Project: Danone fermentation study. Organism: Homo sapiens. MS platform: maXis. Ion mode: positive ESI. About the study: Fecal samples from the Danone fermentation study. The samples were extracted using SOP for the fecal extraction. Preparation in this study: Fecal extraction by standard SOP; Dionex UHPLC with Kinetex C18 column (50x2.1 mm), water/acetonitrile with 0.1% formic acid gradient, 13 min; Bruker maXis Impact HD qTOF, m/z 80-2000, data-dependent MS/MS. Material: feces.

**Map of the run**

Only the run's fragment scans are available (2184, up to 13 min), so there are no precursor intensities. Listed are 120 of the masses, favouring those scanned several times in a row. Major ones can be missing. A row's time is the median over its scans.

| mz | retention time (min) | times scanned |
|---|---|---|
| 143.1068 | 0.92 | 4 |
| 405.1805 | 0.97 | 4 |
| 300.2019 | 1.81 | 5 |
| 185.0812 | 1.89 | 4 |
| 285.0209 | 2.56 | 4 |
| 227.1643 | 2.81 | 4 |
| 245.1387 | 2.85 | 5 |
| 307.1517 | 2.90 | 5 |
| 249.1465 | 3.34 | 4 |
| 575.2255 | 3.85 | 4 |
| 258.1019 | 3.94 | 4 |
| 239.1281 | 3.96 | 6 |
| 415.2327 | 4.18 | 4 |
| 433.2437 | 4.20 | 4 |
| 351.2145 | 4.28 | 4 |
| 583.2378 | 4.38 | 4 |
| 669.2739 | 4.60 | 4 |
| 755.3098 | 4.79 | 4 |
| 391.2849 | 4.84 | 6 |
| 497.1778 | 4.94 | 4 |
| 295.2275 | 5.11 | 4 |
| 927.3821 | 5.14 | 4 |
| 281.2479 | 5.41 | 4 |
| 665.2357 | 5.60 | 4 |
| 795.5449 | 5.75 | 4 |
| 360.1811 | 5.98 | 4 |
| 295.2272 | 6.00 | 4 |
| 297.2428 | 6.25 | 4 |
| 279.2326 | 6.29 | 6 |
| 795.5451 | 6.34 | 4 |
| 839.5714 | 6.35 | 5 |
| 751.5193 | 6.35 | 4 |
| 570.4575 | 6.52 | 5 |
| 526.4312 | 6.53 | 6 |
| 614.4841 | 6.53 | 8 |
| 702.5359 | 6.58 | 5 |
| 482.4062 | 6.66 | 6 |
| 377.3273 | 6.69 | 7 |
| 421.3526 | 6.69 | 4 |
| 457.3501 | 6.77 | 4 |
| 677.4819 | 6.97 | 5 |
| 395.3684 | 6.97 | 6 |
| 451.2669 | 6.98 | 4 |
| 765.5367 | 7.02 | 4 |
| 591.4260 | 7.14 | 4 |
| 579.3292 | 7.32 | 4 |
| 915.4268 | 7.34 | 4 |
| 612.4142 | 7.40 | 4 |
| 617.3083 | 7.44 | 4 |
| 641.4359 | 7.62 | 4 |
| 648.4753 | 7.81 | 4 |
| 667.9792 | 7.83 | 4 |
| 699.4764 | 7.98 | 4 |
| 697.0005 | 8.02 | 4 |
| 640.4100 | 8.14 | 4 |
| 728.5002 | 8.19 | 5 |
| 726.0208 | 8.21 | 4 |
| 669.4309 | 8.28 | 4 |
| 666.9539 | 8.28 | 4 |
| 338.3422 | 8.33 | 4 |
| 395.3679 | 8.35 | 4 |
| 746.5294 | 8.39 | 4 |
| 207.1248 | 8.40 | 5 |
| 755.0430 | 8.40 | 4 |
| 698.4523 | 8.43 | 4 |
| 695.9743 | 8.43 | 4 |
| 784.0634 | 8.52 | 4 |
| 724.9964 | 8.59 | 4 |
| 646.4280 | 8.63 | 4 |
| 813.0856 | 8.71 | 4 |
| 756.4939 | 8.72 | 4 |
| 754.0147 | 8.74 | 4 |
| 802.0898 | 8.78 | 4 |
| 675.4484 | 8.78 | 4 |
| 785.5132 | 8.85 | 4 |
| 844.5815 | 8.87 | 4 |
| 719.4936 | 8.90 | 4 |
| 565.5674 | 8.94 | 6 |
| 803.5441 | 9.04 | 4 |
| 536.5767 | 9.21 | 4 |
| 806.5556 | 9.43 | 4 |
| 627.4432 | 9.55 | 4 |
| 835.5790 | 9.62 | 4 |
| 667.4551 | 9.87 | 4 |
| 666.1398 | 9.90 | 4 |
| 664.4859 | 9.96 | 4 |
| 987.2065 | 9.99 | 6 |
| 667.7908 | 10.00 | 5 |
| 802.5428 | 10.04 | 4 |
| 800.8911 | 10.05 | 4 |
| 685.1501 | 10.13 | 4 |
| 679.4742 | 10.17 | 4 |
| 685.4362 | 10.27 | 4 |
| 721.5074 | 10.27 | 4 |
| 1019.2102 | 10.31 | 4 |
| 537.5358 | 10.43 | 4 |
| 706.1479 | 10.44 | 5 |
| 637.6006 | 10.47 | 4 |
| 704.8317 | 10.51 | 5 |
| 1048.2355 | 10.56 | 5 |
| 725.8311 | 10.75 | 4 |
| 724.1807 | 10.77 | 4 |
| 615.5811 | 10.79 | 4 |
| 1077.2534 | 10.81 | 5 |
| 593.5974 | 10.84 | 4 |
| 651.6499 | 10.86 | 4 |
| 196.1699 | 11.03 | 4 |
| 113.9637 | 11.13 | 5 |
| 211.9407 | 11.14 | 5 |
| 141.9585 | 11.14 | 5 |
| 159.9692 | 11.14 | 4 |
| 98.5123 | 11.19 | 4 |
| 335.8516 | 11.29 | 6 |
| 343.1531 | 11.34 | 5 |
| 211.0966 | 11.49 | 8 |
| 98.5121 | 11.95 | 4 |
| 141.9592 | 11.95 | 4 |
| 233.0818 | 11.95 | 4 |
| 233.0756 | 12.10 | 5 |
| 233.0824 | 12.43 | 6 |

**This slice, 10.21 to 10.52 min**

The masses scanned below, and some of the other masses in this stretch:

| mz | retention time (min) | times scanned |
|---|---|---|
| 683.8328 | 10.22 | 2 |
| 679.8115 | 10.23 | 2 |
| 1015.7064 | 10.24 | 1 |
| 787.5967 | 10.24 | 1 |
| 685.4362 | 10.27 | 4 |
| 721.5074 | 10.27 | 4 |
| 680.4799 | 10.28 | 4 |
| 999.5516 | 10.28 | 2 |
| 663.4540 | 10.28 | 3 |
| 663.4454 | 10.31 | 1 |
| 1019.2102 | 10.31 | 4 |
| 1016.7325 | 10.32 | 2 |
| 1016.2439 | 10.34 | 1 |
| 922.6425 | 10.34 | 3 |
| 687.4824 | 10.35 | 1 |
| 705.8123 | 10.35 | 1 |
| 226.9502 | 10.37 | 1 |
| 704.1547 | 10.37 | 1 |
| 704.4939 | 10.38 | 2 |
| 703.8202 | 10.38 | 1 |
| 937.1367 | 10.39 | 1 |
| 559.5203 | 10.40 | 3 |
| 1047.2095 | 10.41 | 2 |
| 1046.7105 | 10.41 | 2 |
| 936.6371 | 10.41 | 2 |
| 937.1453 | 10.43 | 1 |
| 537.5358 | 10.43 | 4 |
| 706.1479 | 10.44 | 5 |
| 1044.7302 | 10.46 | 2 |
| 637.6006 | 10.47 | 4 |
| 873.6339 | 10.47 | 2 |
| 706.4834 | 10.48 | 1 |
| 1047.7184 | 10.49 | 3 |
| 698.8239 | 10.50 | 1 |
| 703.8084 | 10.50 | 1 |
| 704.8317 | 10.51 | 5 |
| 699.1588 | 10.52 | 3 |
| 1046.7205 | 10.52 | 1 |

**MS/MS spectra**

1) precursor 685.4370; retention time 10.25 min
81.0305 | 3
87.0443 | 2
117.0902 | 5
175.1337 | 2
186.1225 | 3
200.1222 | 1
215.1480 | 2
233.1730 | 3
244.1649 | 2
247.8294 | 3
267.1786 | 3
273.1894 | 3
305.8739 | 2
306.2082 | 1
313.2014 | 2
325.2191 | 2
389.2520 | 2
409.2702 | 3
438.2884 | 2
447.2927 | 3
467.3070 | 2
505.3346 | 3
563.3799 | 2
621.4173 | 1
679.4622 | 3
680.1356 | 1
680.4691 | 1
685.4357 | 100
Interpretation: Best ion formula, uncertain: C42H63NaO4P+. This ion alone may not settle the call.

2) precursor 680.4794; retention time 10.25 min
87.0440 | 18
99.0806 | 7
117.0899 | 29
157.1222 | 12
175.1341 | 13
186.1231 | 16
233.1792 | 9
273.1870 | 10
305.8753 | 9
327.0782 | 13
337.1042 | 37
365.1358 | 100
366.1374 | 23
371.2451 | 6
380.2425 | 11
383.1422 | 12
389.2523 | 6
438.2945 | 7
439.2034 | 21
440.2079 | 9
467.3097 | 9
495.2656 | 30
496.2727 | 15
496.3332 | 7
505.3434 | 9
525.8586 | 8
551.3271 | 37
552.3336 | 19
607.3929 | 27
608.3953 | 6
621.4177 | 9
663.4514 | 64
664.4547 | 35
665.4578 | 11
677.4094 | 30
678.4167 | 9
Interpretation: Best ion formula, uncertain: C42H67NO4P+.

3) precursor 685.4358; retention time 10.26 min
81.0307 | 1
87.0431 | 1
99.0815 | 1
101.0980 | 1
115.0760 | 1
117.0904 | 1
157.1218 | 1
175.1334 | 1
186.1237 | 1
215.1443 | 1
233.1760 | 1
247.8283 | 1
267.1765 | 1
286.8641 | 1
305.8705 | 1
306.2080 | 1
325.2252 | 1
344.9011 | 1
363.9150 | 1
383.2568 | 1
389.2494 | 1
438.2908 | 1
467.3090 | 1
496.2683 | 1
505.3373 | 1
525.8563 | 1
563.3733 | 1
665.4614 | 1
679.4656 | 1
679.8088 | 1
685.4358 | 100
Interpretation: Best ion formula, uncertain: C42H63NaO4P+. This ion alone may not settle the call.

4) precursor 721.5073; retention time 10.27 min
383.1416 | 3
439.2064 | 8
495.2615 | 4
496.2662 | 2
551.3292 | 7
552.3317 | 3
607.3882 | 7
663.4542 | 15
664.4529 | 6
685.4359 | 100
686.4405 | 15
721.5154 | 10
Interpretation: Best ion formula, uncertain: C44H70N2O4P+. This ion alone may not settle the call. Much of the strong signal is not assigned to this ion.

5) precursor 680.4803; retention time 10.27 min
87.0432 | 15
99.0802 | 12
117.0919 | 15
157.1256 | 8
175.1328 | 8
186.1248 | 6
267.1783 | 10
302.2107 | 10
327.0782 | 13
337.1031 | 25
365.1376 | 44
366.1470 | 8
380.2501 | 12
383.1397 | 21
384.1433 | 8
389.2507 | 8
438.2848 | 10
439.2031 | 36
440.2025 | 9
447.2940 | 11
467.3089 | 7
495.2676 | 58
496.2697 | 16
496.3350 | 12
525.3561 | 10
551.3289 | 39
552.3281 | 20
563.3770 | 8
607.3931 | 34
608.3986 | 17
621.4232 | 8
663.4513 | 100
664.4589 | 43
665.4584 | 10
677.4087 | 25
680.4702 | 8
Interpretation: [M+NH4]+ of C42H63O4P, probably Tris(2,4-di-tert-butylphenyl)phosphate, CC(C)(C)c1ccc(OP(=O)(Oc2ccc(C(C)(C)C)cc2C(C)(C)C)Oc2ccc(C(C)(C)C)cc2C(C)(C)C)c(C(C)(C)C)c1. Class: Organic phosphoric acids and derivatives.
Structure candidates for C42H63O4P [M+NH4]+, most likely first:
- 0.77 Tris(2,4-di-tert-butylphenyl)phosphate, CC(C)(C)c1ccc(OP(=O)(Oc2ccc(C(C)(C)C)cc2C(C)(C)C)Oc2ccc(C(C)(C)C)cc2C(C)(C)C)c(C(C)(C)C)c1
- 0.23 none of these
Peaks:
- 664.4589 C42H65O4P+•
- 663.4513 C42H64O4P+ (loss of NH3)
- 608.3986 C38H57O4P+•
- 607.3931 C38H56O4P+ (loss of C4H11N)
- 551.3289 C34H48O4P+ (loss of C8H19N)
- 495.2676 C30H40O4P+ (loss of C12H27N)
- 439.2031 C26H32O4P+
- 383.1397 C22H24O4P+
- 327.0782 C18H16O4P+
- 99.0802 C6H11O+

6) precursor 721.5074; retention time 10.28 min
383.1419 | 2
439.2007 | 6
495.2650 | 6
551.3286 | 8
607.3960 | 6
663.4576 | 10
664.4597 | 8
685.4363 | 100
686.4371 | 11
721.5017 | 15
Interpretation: Best ion formula, uncertain: C44H70N2O4P+. This ion alone may not settle the call. Much of the strong signal is not assigned to this ion.

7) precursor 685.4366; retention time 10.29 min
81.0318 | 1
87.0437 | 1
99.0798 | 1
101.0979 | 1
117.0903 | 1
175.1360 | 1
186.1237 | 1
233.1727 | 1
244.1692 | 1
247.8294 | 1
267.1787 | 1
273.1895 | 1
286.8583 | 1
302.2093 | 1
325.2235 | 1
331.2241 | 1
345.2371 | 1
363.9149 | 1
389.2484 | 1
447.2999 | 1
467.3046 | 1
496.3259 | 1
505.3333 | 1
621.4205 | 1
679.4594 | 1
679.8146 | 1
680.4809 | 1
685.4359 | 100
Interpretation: Comes out with scan 5, and together they fit one molecule, C42H63O4P, as [M+NH4]+ there and [M+Na]+ here. The ion is then C42H63NaO4P+.

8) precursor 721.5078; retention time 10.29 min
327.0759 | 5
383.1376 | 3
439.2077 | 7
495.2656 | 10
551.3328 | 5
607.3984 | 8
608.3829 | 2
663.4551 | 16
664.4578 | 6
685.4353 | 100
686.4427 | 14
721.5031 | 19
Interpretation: Best ion formula, uncertain: C44H70N2O4P+. This ion alone may not settle the call. Much of the strong signal is not assigned to this ion.

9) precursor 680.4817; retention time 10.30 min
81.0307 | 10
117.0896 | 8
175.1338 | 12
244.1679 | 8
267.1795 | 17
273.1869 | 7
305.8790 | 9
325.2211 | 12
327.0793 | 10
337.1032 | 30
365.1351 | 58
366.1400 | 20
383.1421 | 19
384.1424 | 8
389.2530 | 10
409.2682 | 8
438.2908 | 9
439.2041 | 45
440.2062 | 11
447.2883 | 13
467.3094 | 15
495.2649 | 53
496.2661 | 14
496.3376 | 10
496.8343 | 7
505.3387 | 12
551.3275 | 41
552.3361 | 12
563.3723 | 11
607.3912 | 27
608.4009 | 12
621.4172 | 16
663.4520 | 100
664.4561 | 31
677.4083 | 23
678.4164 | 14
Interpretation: [M+NH4]+ of C42H63O4P, probably Tris(2,4-di-tert-butylphenyl)phosphate, CC(C)(C)c1ccc(OP(=O)(Oc2ccc(C(C)(C)C)cc2C(C)(C)C)Oc2ccc(C(C)(C)C)cc2C(C)(C)C)c(C(C)(C)C)c1. Class: Organic phosphoric acids and derivatives.
Structure candidates for C42H63O4P [M+NH4]+, most likely first:
- 0.76 Tris(2,4-di-tert-butylphenyl)phosphate, CC(C)(C)c1ccc(OP(=O)(Oc2ccc(C(C)(C)C)cc2C(C)(C)C)Oc2ccc(C(C)(C)C)cc2C(C)(C)C)c(C(C)(C)C)c1
- 0.24 none of these
Peaks:
- 663.4520 C42H64O4P+ (loss of NH3)
- 608.4009 C38H57O4P+•
- 607.3912 C38H56O4P+ (loss of C4H11N)
- 552.3361 C34H49O4P+•
- 551.3275 C34H48O4P+ (loss of C8H19N)
- 495.2649 C30H40O4P+ (loss of C12H27N)
- 439.2041 C26H32O4P+
- 383.1421 C22H24O4P+

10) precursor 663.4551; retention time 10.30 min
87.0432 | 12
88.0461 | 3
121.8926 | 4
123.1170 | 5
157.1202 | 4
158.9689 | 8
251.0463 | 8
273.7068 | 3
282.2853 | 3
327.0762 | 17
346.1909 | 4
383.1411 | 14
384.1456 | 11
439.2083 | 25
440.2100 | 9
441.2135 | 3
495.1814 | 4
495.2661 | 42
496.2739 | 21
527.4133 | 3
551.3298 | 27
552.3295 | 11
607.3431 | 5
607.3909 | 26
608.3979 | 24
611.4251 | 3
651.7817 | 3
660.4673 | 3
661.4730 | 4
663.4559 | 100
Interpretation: Elutes with scan 5, and the two masses fit one molecule, C42H63O4P, as [M+NH4]+ there and [M+H]+ here. [M+H]+ of C42H63O4P, probably Tris(2,4-di-tert-butylphenyl)phosphate, CC(C)(C)c1ccc(OP(=O)(Oc2ccc(C(C)(C)C)cc2C(C)(C)C)Oc2ccc(C(C)(C)C)cc2C(C)(C)C)c(C(C)(C)C)c1. Class: Organic phosphoric acids and derivatives.
Structure candidates for C42H63O4P [M+H]+, most likely first:
- 0.80 Tris(2,4-di-tert-butylphenyl)phosphate, CC(C)(C)c1ccc(OP(=O)(Oc2ccc(C(C)(C)C)cc2C(C)(C)C)Oc2ccc(C(C)(C)C)cc2C(C)(C)C)c(C(C)(C)C)c1
- 0.20 none of these
Peaks:
- 663.4559 C42H64O4P+ precursor
- 611.4251 C38H60O4P+ (loss of C4H4)
- 608.3979 C38H57O4P+•
- 607.3909 C38H56O4P+ (loss of C4H8)
- 551.3298 C34H48O4P+ (loss of C8H16)
- 496.2739 C30H41O4P+•
- 495.2661 C30H40O4P+ (loss of C12H24)
- 383.1411 C22H24O4P+
- 251.0463 C12H12O4P+
- 123.1170 C9H15+

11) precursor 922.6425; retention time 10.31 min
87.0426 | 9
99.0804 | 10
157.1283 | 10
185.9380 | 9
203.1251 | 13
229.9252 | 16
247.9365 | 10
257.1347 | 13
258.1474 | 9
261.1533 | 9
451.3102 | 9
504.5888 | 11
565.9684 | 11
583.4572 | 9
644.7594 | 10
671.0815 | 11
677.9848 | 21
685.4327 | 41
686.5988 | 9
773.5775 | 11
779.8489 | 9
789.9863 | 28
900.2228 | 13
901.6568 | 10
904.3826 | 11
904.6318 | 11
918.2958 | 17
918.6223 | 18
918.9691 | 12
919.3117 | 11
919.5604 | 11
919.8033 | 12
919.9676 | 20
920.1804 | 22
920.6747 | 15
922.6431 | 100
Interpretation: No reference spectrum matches. No confident formula. Losses from the precursor: H2O to 904.6318. Low-mass fragments fit 99.0804 C6H11O+.

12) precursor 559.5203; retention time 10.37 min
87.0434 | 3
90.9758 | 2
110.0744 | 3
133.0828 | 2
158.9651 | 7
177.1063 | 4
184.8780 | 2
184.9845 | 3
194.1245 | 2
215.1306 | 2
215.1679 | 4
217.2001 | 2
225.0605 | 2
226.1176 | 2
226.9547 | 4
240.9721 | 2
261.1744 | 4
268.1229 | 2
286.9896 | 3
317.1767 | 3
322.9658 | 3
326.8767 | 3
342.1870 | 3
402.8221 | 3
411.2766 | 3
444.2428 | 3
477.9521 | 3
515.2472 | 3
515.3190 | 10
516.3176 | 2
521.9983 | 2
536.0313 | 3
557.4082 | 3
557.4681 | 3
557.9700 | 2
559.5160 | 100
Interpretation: Best ion formula, uncertain: C34H68N2NaO2+. This ion alone may not settle the call.

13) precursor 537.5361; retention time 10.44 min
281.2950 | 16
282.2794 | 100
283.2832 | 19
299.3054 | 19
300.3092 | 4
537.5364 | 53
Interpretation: [M+H]+ of C34H68N2O2; a weak lead is N-[2-(hexadecanoylamino)ethyl]hexadecanamide, CCCCCCCCCCCCCCCC(=O)NCCNC(=O)CCCCCCCCCCCCCCC or something close to it. Class: Fatty Acyls.
Peaks:
- 537.5364 C34H69N2O2+ precursor
- 299.3054 C18H39N2O+
- 282.2794 C18H36NO+
- 281.2950 C18H37N2+

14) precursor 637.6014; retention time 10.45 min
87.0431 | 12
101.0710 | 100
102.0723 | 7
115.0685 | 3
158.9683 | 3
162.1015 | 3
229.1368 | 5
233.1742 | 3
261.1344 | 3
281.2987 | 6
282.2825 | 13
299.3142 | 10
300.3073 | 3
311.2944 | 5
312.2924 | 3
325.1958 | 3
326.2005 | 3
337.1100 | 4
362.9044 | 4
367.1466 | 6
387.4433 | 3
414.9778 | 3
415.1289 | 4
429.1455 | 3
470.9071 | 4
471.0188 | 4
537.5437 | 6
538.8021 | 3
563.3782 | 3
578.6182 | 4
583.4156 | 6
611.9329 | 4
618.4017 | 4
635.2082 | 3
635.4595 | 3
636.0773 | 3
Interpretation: Likely inorganic or metal-containing ion. This scan alone may not settle the call.

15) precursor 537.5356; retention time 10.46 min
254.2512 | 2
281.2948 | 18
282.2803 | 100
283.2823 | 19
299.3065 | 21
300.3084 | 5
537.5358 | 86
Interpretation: [M+H]+ of C34H68N2O2; a weak lead is N-[2-(hexadecanoylamino)ethyl]hexadecanamide, CCCCCCCCCCCCCCCC(=O)NCCNC(=O)CCCCCCCCCCCCCCC or something close to it. Class: Fatty Acyls.
Peaks:
- 537.5358 C34H69N2O2+ precursor
- 299.3065 C18H39N2O+
- 282.2803 C18H36NO+
- 281.2948 C18H37N2+

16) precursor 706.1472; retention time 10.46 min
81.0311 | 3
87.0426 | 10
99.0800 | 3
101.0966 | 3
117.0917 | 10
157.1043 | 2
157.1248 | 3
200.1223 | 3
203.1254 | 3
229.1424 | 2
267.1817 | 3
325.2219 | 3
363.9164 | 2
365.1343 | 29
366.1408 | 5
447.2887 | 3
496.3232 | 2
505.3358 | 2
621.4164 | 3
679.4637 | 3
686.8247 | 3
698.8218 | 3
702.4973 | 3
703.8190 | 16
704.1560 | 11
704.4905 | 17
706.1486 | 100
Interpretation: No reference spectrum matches. No confident formula. Low-mass fragments fit 117.0917 C6H13O2+, 101.0966 C6H13O+.

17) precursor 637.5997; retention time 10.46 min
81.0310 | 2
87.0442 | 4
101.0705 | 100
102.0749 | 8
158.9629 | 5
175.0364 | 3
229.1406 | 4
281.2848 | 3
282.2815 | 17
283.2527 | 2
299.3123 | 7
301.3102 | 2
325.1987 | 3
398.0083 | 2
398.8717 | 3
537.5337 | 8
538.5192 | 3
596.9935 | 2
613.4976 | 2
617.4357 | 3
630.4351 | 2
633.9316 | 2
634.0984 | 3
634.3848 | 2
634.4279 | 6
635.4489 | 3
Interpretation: Likely inorganic or metal-containing ion. This scan alone may not settle the call.

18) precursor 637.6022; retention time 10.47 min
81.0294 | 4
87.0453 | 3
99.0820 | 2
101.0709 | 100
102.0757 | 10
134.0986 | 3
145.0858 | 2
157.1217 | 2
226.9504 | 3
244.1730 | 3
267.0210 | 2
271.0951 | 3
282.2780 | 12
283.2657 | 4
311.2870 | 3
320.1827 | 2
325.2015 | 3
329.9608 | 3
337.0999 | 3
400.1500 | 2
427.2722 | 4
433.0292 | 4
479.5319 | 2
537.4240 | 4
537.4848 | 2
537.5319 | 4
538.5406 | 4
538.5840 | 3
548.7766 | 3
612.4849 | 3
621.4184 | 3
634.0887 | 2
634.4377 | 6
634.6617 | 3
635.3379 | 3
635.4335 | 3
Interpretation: Likely inorganic or metal-containing ion. This scan alone may not settle the call.

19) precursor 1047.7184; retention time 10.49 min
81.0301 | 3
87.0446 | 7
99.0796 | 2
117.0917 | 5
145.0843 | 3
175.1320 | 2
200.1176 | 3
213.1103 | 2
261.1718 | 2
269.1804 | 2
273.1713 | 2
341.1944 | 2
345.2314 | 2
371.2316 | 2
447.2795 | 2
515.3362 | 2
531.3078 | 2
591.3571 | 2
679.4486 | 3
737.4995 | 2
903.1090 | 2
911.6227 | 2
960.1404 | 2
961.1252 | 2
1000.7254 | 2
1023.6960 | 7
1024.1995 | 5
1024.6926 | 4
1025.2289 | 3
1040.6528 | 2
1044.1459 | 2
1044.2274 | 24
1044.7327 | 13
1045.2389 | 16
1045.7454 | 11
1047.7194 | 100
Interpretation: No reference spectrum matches. No confident formula. Low-mass fragments fit 117.0917 C6H13O2+, 87.0446 C4H7O2+.

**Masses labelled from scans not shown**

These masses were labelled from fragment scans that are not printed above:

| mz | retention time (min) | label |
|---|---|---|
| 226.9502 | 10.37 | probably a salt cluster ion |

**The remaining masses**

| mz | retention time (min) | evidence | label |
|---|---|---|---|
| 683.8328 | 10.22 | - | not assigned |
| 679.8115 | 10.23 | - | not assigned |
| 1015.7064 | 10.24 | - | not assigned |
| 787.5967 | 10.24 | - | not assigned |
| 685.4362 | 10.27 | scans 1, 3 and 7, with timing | probably [M+Na]+ of the molecule that gives 663.4540 (likely Tris(2,4-di-tert-butylphenyl)phosphate), usually a lab contaminant |
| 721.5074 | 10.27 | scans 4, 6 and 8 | tentatively C44H70N2O4P+ (the spectrum may be mixed) |
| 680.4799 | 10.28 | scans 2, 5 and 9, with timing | probably [M+NH4]+ of the molecule that gives 663.4540 (likely Tris(2,4-di-tert-butylphenyl)phosphate), usually a lab contaminant |
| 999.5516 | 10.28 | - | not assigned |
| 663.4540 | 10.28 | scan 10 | likely Tris(2,4-di-tert-butylphenyl)phosphate, C42H63O4P [M+H]+, usually a lab contaminant |
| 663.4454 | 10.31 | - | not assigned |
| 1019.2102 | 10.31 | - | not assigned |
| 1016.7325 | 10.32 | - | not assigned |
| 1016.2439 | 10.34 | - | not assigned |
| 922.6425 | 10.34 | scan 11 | not assigned |
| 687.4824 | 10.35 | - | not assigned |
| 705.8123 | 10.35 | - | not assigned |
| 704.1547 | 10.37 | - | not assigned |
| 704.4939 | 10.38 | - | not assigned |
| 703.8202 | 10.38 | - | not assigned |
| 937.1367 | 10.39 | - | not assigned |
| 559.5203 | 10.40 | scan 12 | tentatively C34H68N2NaO2+ |
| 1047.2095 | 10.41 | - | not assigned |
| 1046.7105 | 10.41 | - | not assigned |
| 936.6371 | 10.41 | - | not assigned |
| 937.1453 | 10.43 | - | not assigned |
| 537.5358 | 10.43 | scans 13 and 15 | tentatively N-[2-(hexadecanoylamino)ethyl]hexadecanamide or an isomer, C34H68N2O2 [M+H]+, usually a lab contaminant |
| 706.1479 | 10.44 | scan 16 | not assigned |
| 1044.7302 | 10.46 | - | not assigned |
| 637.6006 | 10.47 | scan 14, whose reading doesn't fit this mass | not assigned |
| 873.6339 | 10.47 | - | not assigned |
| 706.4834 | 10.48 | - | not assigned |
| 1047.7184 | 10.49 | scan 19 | not assigned |
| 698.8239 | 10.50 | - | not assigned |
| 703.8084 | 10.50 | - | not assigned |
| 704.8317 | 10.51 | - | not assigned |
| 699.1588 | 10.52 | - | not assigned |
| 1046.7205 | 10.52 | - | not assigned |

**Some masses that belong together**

- At 10.28 min, 3 masses probably come from one molecule, likely Tris(2,4-di-tert-butylphenyl)phosphate (C42H63O4P), usually a lab contaminant: 663.4540 [M+H]+, 685.4362 [M+Na]+ and 680.4799 [M+NH4]+.